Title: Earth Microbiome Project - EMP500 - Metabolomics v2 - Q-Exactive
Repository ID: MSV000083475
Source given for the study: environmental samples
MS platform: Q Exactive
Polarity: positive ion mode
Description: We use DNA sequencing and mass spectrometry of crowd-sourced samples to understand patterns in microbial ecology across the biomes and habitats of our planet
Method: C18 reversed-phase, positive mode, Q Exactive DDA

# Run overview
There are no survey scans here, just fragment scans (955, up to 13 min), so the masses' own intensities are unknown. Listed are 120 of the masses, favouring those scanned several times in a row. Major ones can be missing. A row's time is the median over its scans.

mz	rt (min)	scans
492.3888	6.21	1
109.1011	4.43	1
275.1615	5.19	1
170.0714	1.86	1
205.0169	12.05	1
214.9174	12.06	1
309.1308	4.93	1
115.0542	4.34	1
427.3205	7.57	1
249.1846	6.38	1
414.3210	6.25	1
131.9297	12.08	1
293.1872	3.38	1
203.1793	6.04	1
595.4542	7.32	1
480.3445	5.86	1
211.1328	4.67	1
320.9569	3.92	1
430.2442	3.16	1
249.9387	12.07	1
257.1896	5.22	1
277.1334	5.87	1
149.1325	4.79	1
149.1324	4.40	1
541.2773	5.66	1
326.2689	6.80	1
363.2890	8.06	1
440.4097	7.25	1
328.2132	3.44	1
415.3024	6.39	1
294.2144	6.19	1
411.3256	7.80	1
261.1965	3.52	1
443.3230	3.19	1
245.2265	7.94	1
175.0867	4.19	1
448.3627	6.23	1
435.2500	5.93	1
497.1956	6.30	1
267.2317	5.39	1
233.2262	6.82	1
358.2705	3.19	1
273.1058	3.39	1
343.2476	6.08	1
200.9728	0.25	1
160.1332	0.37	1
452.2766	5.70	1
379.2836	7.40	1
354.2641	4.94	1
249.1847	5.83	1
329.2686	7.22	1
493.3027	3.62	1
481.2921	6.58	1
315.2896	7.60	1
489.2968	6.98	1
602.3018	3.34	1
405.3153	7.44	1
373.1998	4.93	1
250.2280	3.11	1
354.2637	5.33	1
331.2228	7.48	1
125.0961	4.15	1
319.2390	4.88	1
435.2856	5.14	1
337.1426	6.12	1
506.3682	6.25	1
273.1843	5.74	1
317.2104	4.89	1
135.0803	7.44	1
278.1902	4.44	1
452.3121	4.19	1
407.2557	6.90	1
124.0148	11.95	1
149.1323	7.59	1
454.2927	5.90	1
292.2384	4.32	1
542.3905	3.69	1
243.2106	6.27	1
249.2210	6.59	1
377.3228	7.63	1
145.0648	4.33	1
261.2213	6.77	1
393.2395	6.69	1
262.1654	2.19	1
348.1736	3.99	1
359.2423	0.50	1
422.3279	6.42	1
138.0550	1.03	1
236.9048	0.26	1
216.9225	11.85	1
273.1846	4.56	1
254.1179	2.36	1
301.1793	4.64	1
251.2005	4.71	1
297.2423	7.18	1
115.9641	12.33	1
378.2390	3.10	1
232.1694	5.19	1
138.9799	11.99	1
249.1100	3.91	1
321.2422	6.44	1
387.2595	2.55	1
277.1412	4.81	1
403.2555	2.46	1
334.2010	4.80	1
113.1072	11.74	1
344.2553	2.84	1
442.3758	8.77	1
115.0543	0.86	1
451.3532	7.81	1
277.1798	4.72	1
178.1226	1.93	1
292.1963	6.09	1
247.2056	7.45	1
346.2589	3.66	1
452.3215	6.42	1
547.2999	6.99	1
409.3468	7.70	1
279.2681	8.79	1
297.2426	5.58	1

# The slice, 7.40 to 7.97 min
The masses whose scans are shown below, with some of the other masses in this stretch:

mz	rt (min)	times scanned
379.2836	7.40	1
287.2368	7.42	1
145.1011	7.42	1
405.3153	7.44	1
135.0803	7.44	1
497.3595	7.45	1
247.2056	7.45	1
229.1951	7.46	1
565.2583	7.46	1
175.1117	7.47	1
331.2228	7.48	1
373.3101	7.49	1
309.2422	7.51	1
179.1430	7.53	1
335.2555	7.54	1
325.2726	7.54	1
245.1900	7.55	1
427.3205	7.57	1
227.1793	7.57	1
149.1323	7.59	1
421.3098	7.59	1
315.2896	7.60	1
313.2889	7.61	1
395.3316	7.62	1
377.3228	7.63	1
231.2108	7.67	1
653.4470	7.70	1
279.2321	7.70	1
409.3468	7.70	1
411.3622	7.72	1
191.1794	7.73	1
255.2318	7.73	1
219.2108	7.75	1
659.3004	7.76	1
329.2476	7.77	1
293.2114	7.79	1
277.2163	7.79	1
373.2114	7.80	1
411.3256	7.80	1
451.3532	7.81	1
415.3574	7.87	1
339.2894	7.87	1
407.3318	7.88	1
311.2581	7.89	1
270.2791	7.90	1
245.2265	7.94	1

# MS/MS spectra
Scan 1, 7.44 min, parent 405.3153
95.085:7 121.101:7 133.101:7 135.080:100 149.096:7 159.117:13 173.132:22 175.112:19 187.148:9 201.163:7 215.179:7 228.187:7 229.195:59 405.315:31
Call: Tentative composition C29H41O+. This ion alone may not settle the call. Estimated probability 0.87.
Peak assignments:
  95.085 = C7H11+
  121.101 = C9H13+
  133.101 = C10H13+
  135.080 = C9H11O+
  149.096 = C10H13O+
  159.117 = C12H15+
  173.132 = C13H17+
  175.112 = C12H15O+
  187.148 = C14H19+
  201.163 = C15H21+
  215.179 = C16H23+
  229.195 = C17H25+
  405.315 = C29H41O+ (precursor)

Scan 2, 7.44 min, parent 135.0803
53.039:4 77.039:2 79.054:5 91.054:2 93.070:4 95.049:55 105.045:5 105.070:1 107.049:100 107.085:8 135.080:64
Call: Composition C9H11O+; not identified further. Estimated probability 1.00. Class: Phenol ethers.
Peak assignments:
  79.054 = C6H7+ loss of C3H4O
  95.049 = C6H7O+ loss of C3H4
  107.049 = C7H7O+ loss of C2H4
  107.085 = C8H11+ loss of CO
  135.080 = C9H11O+ (precursor)

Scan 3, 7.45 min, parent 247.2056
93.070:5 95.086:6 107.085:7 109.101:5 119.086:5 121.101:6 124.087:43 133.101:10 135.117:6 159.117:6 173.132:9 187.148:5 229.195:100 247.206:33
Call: Composition C17H27O+; not identified further. Estimated probability 1.00.
Peak assignments:
  93.070 = C7H9+
  95.086 = C7H11+
  107.085 = C8H11+
  109.101 = C8H13+
  119.086 = C9H11+
  121.101 = C9H13+
  133.101 = C10H13+
  135.117 = C10H15+
  159.117 = C12H15+ loss of C5H12O
  173.132 = C13H17+ loss of C4H10O
  187.148 = C14H19+ loss of C3H8O
  229.195 = C17H25+ loss of H2O
  247.206 = C17H27O+ (precursor)
Possible structures for C17H26O [M+H]+ (probability):
  CC(=O)CC1(C)C2CC3(CC=C2C)C(C)CCC13: 0.13
  CCC=CCC=CCC=CCC=CCCC(C)=O (in silico): 0.03
  other: 0.84

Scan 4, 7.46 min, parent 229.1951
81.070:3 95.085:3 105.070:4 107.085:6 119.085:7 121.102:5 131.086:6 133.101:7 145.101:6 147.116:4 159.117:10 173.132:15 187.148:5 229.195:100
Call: Composition C17H25+; not identified further. Estimated probability 0.99.
Peak assignments:
  81.070 = C6H9+
  95.085 = C7H11+
  105.070 = C8H9+
  107.085 = C8H11+
  119.085 = C9H11+
  121.102 = C9H13+
  131.086 = C10H11+ loss of C7H14
  133.101 = C10H13+ loss of C7H12
  145.101 = C11H13+ loss of C6H12
  147.116 = C11H15+ loss of C6H10
  159.117 = C12H15+ loss of C5H10
  173.132 = C13H17+ loss of C4H8
  187.148 = C14H19+ loss of C3H6
  229.195 = C17H25+ (precursor)

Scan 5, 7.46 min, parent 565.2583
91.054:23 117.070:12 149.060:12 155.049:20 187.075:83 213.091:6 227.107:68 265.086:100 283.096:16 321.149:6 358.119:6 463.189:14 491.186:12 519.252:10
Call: Tentative composition C36H37O6+. Estimated probability 0.56.
Peak assignments:
  91.054 = C7H7+
  117.070 = C9H9+
  149.060 = C9H9O2+
  155.049 = C11H7O+
  187.075 = C12H11O2+
  213.091 = C14H13O2+
  227.107 = C15H15O2+
  265.086 = C17H13O3+
  283.096 = C17H15O4+
  321.149 = C21H21O3+
  463.189 = C31H27O4+
  491.186 = C32H27O5+ loss of C4H10O
  519.252 = C35H35O4+ loss of CH2O2

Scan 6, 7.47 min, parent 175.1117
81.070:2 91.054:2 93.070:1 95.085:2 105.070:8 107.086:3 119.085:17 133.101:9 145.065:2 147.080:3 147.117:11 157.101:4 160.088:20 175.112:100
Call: Composition C12H15O+; not identified further. Estimated probability 1.00.
Peak assignments:
  81.070 = C6H9+ loss of C6H6O
  91.054 = C7H7+ loss of C5H8O
  93.070 = C7H9+ loss of C5H6O
  95.085 = C7H11+ loss of C5H4O
  105.070 = C8H9+ loss of C4H6O
  107.086 = C8H11+ loss of C4H4O
  119.085 = C9H11+ loss of C3H4O
  133.101 = C10H13+ loss of C2H2O
  145.065 = C10H9O+ loss of C2H6
  147.080 = C10H11O+ loss of C2H4
  147.117 = C11H15+ loss of CO
  157.101 = C12H13+ loss of H2O
  160.088 = C11H12O+•
  175.112 = C12H15O+ (precursor)

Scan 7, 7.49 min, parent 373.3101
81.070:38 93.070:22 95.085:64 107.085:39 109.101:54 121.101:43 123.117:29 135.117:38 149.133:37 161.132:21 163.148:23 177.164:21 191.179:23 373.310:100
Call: Composition C25H41O2+; not identified further. Estimated probability 0.99. Class: Prenol lipids.
Peak assignments:
  81.070 = C6H9+
  93.070 = C7H9+
  95.085 = C7H11+
  107.085 = C8H11+
  109.101 = C8H13+
  121.101 = C9H13+
  123.117 = C9H15+
  135.117 = C10H15+
  149.133 = C11H17+
  161.132 = C12H17+
  163.148 = C12H19+
  177.164 = C13H21+
  191.179 = C14H23+
  373.310 = C25H41O2+ (precursor)

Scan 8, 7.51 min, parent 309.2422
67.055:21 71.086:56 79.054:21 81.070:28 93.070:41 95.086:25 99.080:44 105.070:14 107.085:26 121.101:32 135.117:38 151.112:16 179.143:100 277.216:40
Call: Composition C19H33O3+; not identified further. Estimated probability 1.00. Class: Fatty Acyls.
Peak assignments:
  67.055 = C5H7+
  71.086 = C5H11+
  79.054 = C6H7+
  81.070 = C6H9+
  93.070 = C7H9+
  95.086 = C7H11+
  99.080 = C6H11O+
  105.070 = C8H9+
  107.085 = C8H11+
  121.101 = C9H13+
  135.117 = C10H15+
  151.112 = C10H15O+
  179.143 = C12H19O+
  277.216 = C18H29O2+ loss of CH4O

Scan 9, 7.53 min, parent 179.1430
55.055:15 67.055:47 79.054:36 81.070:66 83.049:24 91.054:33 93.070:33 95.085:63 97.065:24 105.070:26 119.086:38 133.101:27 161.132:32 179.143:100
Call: Composition C12H19O+; not identified further. May be an in-source fragment. Estimated probability 1.00.
Peak assignments:
  55.055 = C4H7+
  67.055 = C5H7+
  79.054 = C6H7+
  81.070 = C6H9+ loss of C6H10O
  83.049 = C5H7O+ loss of C7H12
  91.054 = C7H7+ loss of C5H12O
  93.070 = C7H9+ loss of C5H10O
  95.085 = C7H11+ loss of C5H8O
  97.065 = C6H9O+ loss of C6H10
  105.070 = C8H9+ loss of C4H10O
  119.086 = C9H11+ loss of C3H8O
  133.101 = C10H13+ loss of C2H6O
  161.132 = C12H17+ loss of H2O
  179.143 = C12H19O+ (precursor)

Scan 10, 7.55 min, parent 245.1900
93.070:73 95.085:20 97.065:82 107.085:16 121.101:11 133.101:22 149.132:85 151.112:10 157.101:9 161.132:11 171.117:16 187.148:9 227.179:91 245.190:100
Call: Composition C17H25O+; not identified further. Estimated probability 1.00.
Peak assignments:
  93.070 = C7H9+
  95.085 = C7H11+
  97.065 = C6H9O+
  107.085 = C8H11+
  121.101 = C9H13+
  133.101 = C10H13+
  149.132 = C11H17+ loss of C6H8O
  151.112 = C10H15O+ loss of C7H10
  157.101 = C12H13+ loss of C5H12O
  161.132 = C12H17+ loss of C5H8O
  171.117 = C13H15+ loss of C4H10O
  187.148 = C14H19+ loss of C3H6O
  227.179 = C17H23+ loss of H2O
  245.190 = C17H25O+ (precursor)

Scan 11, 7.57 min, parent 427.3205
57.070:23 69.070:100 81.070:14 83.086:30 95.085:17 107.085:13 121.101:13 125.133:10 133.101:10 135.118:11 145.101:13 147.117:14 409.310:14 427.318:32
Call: Ion C28H43O3+, likely [M+H]+ of C28H42O3; structure open. Estimated probability 0.78. Class: Steroids and steroid derivatives.
Peak assignments:
  57.070 = C4H9+
  69.070 = C5H9+
  81.070 = C6H9+
  83.086 = C6H11+
  95.085 = C7H11+
  107.085 = C8H11+
  121.101 = C9H13+
  125.133 = C9H17+
  133.101 = C10H13+
  135.118 = C10H15+
  145.101 = C11H13+
  147.117 = C11H15+
  409.310 = C28H41O2+ loss of H2O
  427.318 = C28H43O3+ (precursor)
Possible structures for C28H42O3 [M+H]+ (probability):
  5,8-Epidioxyergosta-6,9(11),22-trien-3-ol, CC(C)C(C)C=CC(C)C1CCC2C34C=CC5(CC(O)CCC5(C)C3=CCC12C)OO4: 0.07
  CC(C)C(C)C=CC(C)C1CCC2C3C(=O)C4OC45CC(O)CCC5(C)C3=CCC12C: 0.06
  other: 0.87

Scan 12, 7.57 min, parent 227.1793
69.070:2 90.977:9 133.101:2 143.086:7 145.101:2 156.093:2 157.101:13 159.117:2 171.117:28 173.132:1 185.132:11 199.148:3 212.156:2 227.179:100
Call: Composition C17H23+; not identified further. Estimated probability 1.00.
Peak assignments:
  69.070 = C5H9+
  133.101 = C10H13+ loss of C7H10
  143.086 = C11H11+ loss of C6H12
  145.101 = C11H13+ loss of C6H10
  157.101 = C12H13+ loss of C5H10
  159.117 = C12H15+ loss of C5H8
  171.117 = C13H15+ loss of C4H8
  173.132 = C13H17+ loss of C4H6
  185.132 = C14H17+ loss of C3H6
  199.148 = C15H19+ loss of C2H4
  227.179 = C17H23+ (precursor)

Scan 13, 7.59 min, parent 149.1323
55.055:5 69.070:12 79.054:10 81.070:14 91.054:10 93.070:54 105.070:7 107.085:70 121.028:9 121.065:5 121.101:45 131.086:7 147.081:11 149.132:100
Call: Composition C11H17+; not identified further. Estimated probability 1.00.
Peak assignments:
  55.055 = C4H7+ loss of C7H10
  69.070 = C5H9+ loss of C6H8
  79.054 = C6H7+ loss of C5H10
  81.070 = C6H9+ loss of C5H8
  91.054 = C7H7+ loss of C4H10
  93.070 = C7H9+ loss of C4H8
  105.070 = C8H9+ loss of C3H8
  107.085 = C8H11+ loss of C3H6
  121.101 = C9H13+ loss of C2H4
  149.132 = C11H17+ (precursor)

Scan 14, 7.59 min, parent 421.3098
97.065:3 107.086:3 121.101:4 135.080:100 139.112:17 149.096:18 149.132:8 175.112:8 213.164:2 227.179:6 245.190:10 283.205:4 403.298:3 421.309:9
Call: Tentative composition C29H41O2+. Estimated probability 0.81.
Peak assignments:
  121.101 = C9H13+
  135.080 = C9H11O+
  139.112 = C9H15O+
  149.096 = C10H13O+
  149.132 = C11H17+
  175.112 = C12H15O+
  227.179 = C17H23+
  245.190 = C17H25O+
  283.205 = C20H27O+
  421.309 = C29H41O2+ (precursor)

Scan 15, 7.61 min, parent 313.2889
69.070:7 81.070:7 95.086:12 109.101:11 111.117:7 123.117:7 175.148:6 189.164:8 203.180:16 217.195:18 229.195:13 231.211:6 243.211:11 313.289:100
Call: Tentative composition C23H37+. Estimated probability 0.73.
Peak assignments:
  69.070 = C5H9+
  81.070 = C6H9+
  95.086 = C7H11+
  109.101 = C8H13+
  111.117 = C8H15+
  123.117 = C9H15+
  175.148 = C13H19+
  189.164 = C14H21+
  203.180 = C15H23+
  217.195 = C16H25+ loss of C7H12
  229.195 = C17H25+ loss of C6H12
  231.211 = C17H27+ loss of C6H10
  243.211 = C18H27+ loss of C5H10
  313.289 = C23H37+ (precursor)

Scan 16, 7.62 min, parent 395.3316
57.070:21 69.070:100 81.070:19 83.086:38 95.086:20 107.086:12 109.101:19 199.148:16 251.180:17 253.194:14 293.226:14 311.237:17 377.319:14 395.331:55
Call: Composition C28H43O+; not identified further. Estimated probability 1.00. Class: Steroids and steroid derivatives.
Peak assignments:
  57.070 = C4H9+
  69.070 = C5H9+
  81.070 = C6H9+
  83.086 = C6H11+
  95.086 = C7H11+
  107.086 = C8H11+
  109.101 = C8H13+
  199.148 = C15H19+
  251.180 = C19H23+
  253.194 = C19H25+
  293.226 = C22H29+
  311.237 = C22H31O+ loss of C6H12
  377.319 = C28H41+ loss of H2O
  395.331 = C28H43O+ (precursor)
Possible structures (probability):
  Cerevisterol, CC(C)C(C)C=CC(C)C1CCC2C3=CC(O)C4(O)CC(O)CCC4(C)C3CCC21C as [M+H-2H2O]+: 0.11
  CC(C)=C(C)C=CC(C)C1CCC2C3=CC=C4CC(O)CCC4(C)C3CCC21C as [M+H]+: 0.10
  CC(C)=C(C)C=CC(C)C1CCC2C3=CC=C4CCCC(O)C4(C)C3CCC21C as [M+H]+: 0.08
  other: 0.71

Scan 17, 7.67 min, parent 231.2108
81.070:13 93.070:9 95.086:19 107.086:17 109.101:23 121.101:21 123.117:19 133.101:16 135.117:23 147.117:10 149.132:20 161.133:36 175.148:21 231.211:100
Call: Composition C17H27+; not identified further. Estimated probability 1.00.
Peak assignments:
  81.070 = C6H9+
  93.070 = C7H9+
  95.086 = C7H11+
  107.086 = C8H11+
  109.101 = C8H13+
  121.101 = C9H13+
  123.117 = C9H15+
  133.101 = C10H13+ loss of C7H14
  135.117 = C10H15+ loss of C7H12
  147.117 = C11H15+ loss of C6H12
  149.132 = C11H17+ loss of C6H10
  161.133 = C12H17+ loss of C5H10
  175.148 = C13H19+ loss of C4H8
  231.211 = C17H27+ (precursor)

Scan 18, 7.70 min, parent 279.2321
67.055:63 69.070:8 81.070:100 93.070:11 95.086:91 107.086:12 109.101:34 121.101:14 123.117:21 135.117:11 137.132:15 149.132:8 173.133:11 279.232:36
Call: Composition C18H31O2+; not identified further. Estimated probability 1.00. Class: Fatty Acyls.
Peak assignments:
  67.055 = C5H7+
  69.070 = C5H9+
  81.070 = C6H9+
  93.070 = C7H9+
  95.086 = C7H11+
  107.086 = C8H11+
  109.101 = C8H13+
  121.101 = C9H13+
  123.117 = C9H15+
  135.117 = C10H15+
  137.132 = C10H17+
  149.132 = C11H17+
  279.232 = C18H31O2+ (precursor)

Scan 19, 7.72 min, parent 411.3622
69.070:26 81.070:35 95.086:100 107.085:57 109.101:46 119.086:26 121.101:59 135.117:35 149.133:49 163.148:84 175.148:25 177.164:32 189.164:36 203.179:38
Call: Level 3: related to the [M+H-H2O]+ ion of Katonic acid methyl ester, COC(=O)C1(C)CCC2(C)CCC3(C)C(=CCC4C5(C)CCC(O)C(C)(C)C5CCC43C)C2C1, with -C2H2O (-42.0106 Da). That gives C29H47O+.
Peak assignments:
  69.070 = C5H9+
  81.070 = C6H9+
  95.086 = C7H11+
  107.085 = C8H11+
  109.101 = C8H13+
  119.086 = C9H11+
  121.101 = C9H13+
  135.117 = C10H15+
  149.133 = C11H17+
  163.148 = C12H19+
  175.148 = C13H19+
  177.164 = C13H21+
  189.164 = C14H21+
  203.179 = C15H23+

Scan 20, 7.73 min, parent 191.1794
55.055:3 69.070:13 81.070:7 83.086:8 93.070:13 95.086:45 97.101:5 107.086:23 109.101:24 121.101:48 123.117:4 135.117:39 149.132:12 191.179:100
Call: Composition C14H23+; not identified further. Estimated probability 1.00.
Peak assignments:
  55.055 = C4H7+
  69.070 = C5H9+
  81.070 = C6H9+
  83.086 = C6H11+
  93.070 = C7H9+ loss of C7H14
  95.086 = C7H11+ loss of C7H12
  97.101 = C7H13+ loss of C7H10
  107.086 = C8H11+ loss of C6H12
  109.101 = C8H13+ loss of C6H10
  121.101 = C9H13+ loss of C5H10
  123.117 = C9H15+ loss of C5H8
  135.117 = C10H15+ loss of C4H8
  149.132 = C11H17+ loss of C3H6
  191.179 = C14H23+ (precursor)

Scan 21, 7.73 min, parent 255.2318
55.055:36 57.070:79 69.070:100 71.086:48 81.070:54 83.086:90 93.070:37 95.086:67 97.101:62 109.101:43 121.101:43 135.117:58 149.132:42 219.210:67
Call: Composition C16H31O2+; not identified further. Estimated probability 1.00. Class: Fatty Acyls.
Peak assignments:
  55.055 = C4H7+
  57.070 = C4H9+
  69.070 = C5H9+
  71.086 = C5H11+
  81.070 = C6H9+
  83.086 = C6H11+
  93.070 = C7H9+
  95.086 = C7H11+
  97.101 = C7H13+
  109.101 = C8H13+
  121.101 = C9H13+
  135.117 = C10H15+
  219.210 = C16H27+ loss of 2 H2O

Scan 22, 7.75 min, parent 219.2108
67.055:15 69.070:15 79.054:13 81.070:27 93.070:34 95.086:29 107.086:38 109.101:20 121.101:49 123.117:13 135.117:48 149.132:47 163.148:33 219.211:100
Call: Composition C16H27+; not identified further. Estimated probability 1.00.
Peak assignments:
  67.055 = C5H7+
  69.070 = C5H9+
  79.054 = C6H7+
  81.070 = C6H9+
  93.070 = C7H9+
  95.086 = C7H11+
  107.086 = C8H11+
  109.101 = C8H13+
  121.101 = C9H13+ loss of C7H14
  123.117 = C9H15+ loss of C7H12
  135.117 = C10H15+ loss of C6H12
  149.132 = C11H17+ loss of C5H10
  163.148 = C12H19+ loss of C4H8
  219.211 = C16H27+ (precursor)

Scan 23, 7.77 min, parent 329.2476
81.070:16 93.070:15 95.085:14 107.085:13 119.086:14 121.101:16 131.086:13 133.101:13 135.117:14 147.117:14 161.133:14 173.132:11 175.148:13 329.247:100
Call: Composition C22H33O2+; not identified further. Estimated probability 1.00. Class: Fatty Acyls.
Peak assignments:
  81.070 = C6H9+
  93.070 = C7H9+
  95.085 = C7H11+
  107.085 = C8H11+
  119.086 = C9H11+
  121.101 = C9H13+
  131.086 = C10H11+
  133.101 = C10H13+
  135.117 = C10H15+
  147.117 = C11H15+
  161.133 = C12H17+
  173.132 = C13H17+
  175.148 = C13H19+
  329.247 = C22H33O2+ (precursor)

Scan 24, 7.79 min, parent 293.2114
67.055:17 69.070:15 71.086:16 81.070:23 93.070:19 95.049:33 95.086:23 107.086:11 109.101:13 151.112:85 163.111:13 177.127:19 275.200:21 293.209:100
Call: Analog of FA 18:3;O; mass difference -2.0157, -H2. So [M+H]+ of C18H28O3. The formula is firmer than the structure.
Peak assignments:
  67.055 = C5H7+
  69.070 = C5H9+
  71.086 = C5H11+
  81.070 = C6H9+
  93.070 = C7H9+
  95.049 = C6H7O+
  95.086 = C7H11+
  107.086 = C8H11+
  109.101 = C8H13+
  151.112 = C10H15O+
  163.111 = C11H15O+
  177.127 = C12H17O+
  275.200 = C18H27O2+ loss of H2O
  293.209 = C18H29O3+ (precursor)

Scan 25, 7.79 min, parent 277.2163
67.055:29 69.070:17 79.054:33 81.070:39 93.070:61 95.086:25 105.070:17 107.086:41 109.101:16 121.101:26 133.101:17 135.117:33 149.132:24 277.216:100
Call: Composition C18H29O2+; not identified further. Estimated probability 1.00.
Peak assignments:
  67.055 = C5H7+
  69.070 = C5H9+
  79.054 = C6H7+
  81.070 = C6H9+
  93.070 = C7H9+
  95.086 = C7H11+
  105.070 = C8H9+
  107.086 = C8H11+
  109.101 = C8H13+
  121.101 = C9H13+
  133.101 = C10H13+
  135.117 = C10H15+
  149.132 = C11H17+
  277.216 = C18H29O2+ (precursor)

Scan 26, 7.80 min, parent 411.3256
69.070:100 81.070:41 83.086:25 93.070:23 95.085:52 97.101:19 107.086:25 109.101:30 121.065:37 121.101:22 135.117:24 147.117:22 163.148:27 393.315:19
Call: Composition C28H43O2+; not identified further. Estimated probability 1.00.
Peak assignments:
  69.070 = C5H9+
  81.070 = C6H9+
  83.086 = C6H11+
  93.070 = C7H9+
  95.085 = C7H11+
  97.101 = C7H13+
  107.086 = C8H11+
  109.101 = C8H13+
  121.065 = C8H9O+
  121.101 = C9H13+
  135.117 = C10H15+
  147.117 = C11H15+
  163.148 = C12H19+
  393.315 = C28H41O+ loss of H2O
Possible structures for C28H44O3 [M+H-H2O]+ (probability):
  Ergosterol peroxide, CC(C)C(C)C=CC(C)C1CCC2C1(C)CCC1C23C=CC2(CC(O)CCC12C)OO3: 0.22
  other: 0.78

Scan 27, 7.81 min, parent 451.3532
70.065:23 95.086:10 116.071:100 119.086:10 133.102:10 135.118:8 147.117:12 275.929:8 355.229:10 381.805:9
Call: Composition C26H47N2O4+; not identified further. Estimated probability 0.94.
Peak assignments:
  70.065 = C4H8N+
  95.086 = C7H11+
  116.071 = C5H10NO2+
  119.086 = C9H11+
  133.102 = C10H13+
  135.118 = C10H15+
  147.117 = C11H15+
Possible structures for C26H43NO4 [M+NH4]+ (probability):
  Glycolithocholic acid, CC(CCC(=O)NCC(=O)O)C1CCC2C3CCC4CC(O)CCC4(C)C3CCC12C: 0.06
  other: 0.94

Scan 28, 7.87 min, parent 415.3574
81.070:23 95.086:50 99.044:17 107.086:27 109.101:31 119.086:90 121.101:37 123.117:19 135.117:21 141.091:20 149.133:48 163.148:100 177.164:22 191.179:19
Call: Composition C28H47O2+; not identified further. Estimated probability 1.00.
Peak assignments:
  81.070 = C6H9+
  95.086 = C7H11+
  99.044 = C5H7O2+
  107.086 = C8H11+
  109.101 = C8H13+
  119.086 = C9H11+
  121.101 = C9H13+
  123.117 = C9H15+
  135.117 = C10H15+
  141.091 = C8H13O2+
  149.133 = C11H17+
  163.148 = C12H19+
  177.164 = C13H21+
  191.179 = C14H23+

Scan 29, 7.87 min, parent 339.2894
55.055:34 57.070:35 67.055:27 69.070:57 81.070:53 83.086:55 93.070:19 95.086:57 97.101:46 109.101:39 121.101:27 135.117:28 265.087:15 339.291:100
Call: Ion C21H39O3+, likely [M+H-H2O]+ of C21H40O4; structure open. Estimated probability 0.96. Class: Glycerolipids.
Peak assignments:
  55.055 = C4H7+
  57.070 = C4H9+
  67.055 = C5H7+
  69.070 = C5H9+
  81.070 = C6H9+
  83.086 = C6H11+
  93.070 = C7H9+
  95.086 = C7H11+
  97.101 = C7H13+
  109.101 = C8H13+
  121.101 = C9H13+
  135.117 = C10H15+
  339.291 = C21H39O3+ (precursor)

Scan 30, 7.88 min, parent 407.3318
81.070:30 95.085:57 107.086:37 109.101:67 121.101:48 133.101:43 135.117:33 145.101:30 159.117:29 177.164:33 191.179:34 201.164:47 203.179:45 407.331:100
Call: Composition C29H43O+; not identified further. Estimated probability 0.94. Class: Prenol lipids.
Peak assignments:
  81.070 = C6H9+
  95.085 = C7H11+
  107.086 = C8H11+
  109.101 = C8H13+
  121.101 = C9H13+
  133.101 = C10H13+
  135.117 = C10H15+
  145.101 = C11H13+
  159.117 = C12H15+
  177.164 = C13H21+
  191.179 = C14H23+
  201.164 = C15H21+
  203.179 = C15H23+
  407.331 = C29H43O+ (precursor)

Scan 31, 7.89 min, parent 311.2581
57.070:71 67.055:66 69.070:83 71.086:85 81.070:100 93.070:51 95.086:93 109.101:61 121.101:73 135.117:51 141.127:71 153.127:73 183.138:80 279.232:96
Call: Composition C19H35O3+; not identified further. Estimated probability 1.00.
Peak assignments:
  57.070 = C4H9+
  67.055 = C5H7+
  69.070 = C5H9+
  71.086 = C5H11+
  81.070 = C6H9+
  93.070 = C7H9+
  95.086 = C7H11+
  109.101 = C8H13+
  121.101 = C9H13+
  135.117 = C10H15+
  141.127 = C9H17O+
  153.127 = C10H17O+
  183.138 = C11H19O2+
  279.232 = C18H31O2+ loss of CH4O

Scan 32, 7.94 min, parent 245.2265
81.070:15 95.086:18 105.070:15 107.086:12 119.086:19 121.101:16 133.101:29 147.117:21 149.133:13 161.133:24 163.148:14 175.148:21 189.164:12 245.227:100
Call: Composition C18H29+; not identified further. Estimated probability 1.00.
Peak assignments:
  81.070 = C6H9+
  95.086 = C7H11+
  105.070 = C8H9+
  107.086 = C8H11+
  119.086 = C9H11+
  121.101 = C9H13+
  133.101 = C10H13+
  147.117 = C11H15+ loss of C7H14
  149.133 = C11H17+ loss of C7H12
  161.133 = C12H17+ loss of C6H12
  163.148 = C12H19+ loss of C6H10
  175.148 = C13H19+ loss of C5H10
  189.164 = C14H21+ loss of C4H8
  245.227 = C18H29+ (precursor)

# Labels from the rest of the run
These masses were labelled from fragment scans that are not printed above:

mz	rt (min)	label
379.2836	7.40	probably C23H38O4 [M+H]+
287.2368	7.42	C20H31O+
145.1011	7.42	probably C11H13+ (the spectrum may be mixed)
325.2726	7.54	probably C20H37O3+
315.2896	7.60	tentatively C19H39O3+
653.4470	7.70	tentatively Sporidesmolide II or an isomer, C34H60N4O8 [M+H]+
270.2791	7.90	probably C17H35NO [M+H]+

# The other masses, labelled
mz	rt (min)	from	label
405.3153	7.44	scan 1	tentatively C29H41O+
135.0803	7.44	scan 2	C9H11O+
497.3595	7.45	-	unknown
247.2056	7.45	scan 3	C17H27O+
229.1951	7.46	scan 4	C17H25+
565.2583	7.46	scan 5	tentatively C36H37O6+
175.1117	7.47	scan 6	C12H15O+
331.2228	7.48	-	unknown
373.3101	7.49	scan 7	C25H41O2+
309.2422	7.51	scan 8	C19H33O3+
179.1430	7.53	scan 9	C12H19O+
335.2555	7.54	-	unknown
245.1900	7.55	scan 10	C17H25O+
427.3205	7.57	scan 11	probably C28H42O3 [M+H]+
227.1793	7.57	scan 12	C17H23+
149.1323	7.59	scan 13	C11H17+
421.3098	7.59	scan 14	tentatively C29H41O2+
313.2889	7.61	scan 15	tentatively C23H37+
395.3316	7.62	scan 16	C28H43O+
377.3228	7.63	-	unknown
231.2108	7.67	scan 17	C17H27+
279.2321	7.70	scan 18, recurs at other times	C18H31O2+ (perhaps background, or a peak's tail)
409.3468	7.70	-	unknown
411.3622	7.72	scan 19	C29H47O+
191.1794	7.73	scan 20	C14H23+
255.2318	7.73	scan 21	C16H31O2+
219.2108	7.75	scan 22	C16H27+
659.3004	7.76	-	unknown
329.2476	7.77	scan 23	C22H33O2+
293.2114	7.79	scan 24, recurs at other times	probably C18H28O3 [M+H]+ (perhaps background, or a peak's tail)
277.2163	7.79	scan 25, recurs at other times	C18H29O2+ (perhaps background, or a peak's tail)
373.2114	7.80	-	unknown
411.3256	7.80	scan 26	C28H43O2+
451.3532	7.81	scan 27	C26H47N2O4+
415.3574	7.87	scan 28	C28H47O2+
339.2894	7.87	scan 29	probably C21H40O4 [M+H-H2O]+
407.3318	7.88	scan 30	C29H43O+
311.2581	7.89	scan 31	C19H35O3+
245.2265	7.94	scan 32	C18H29+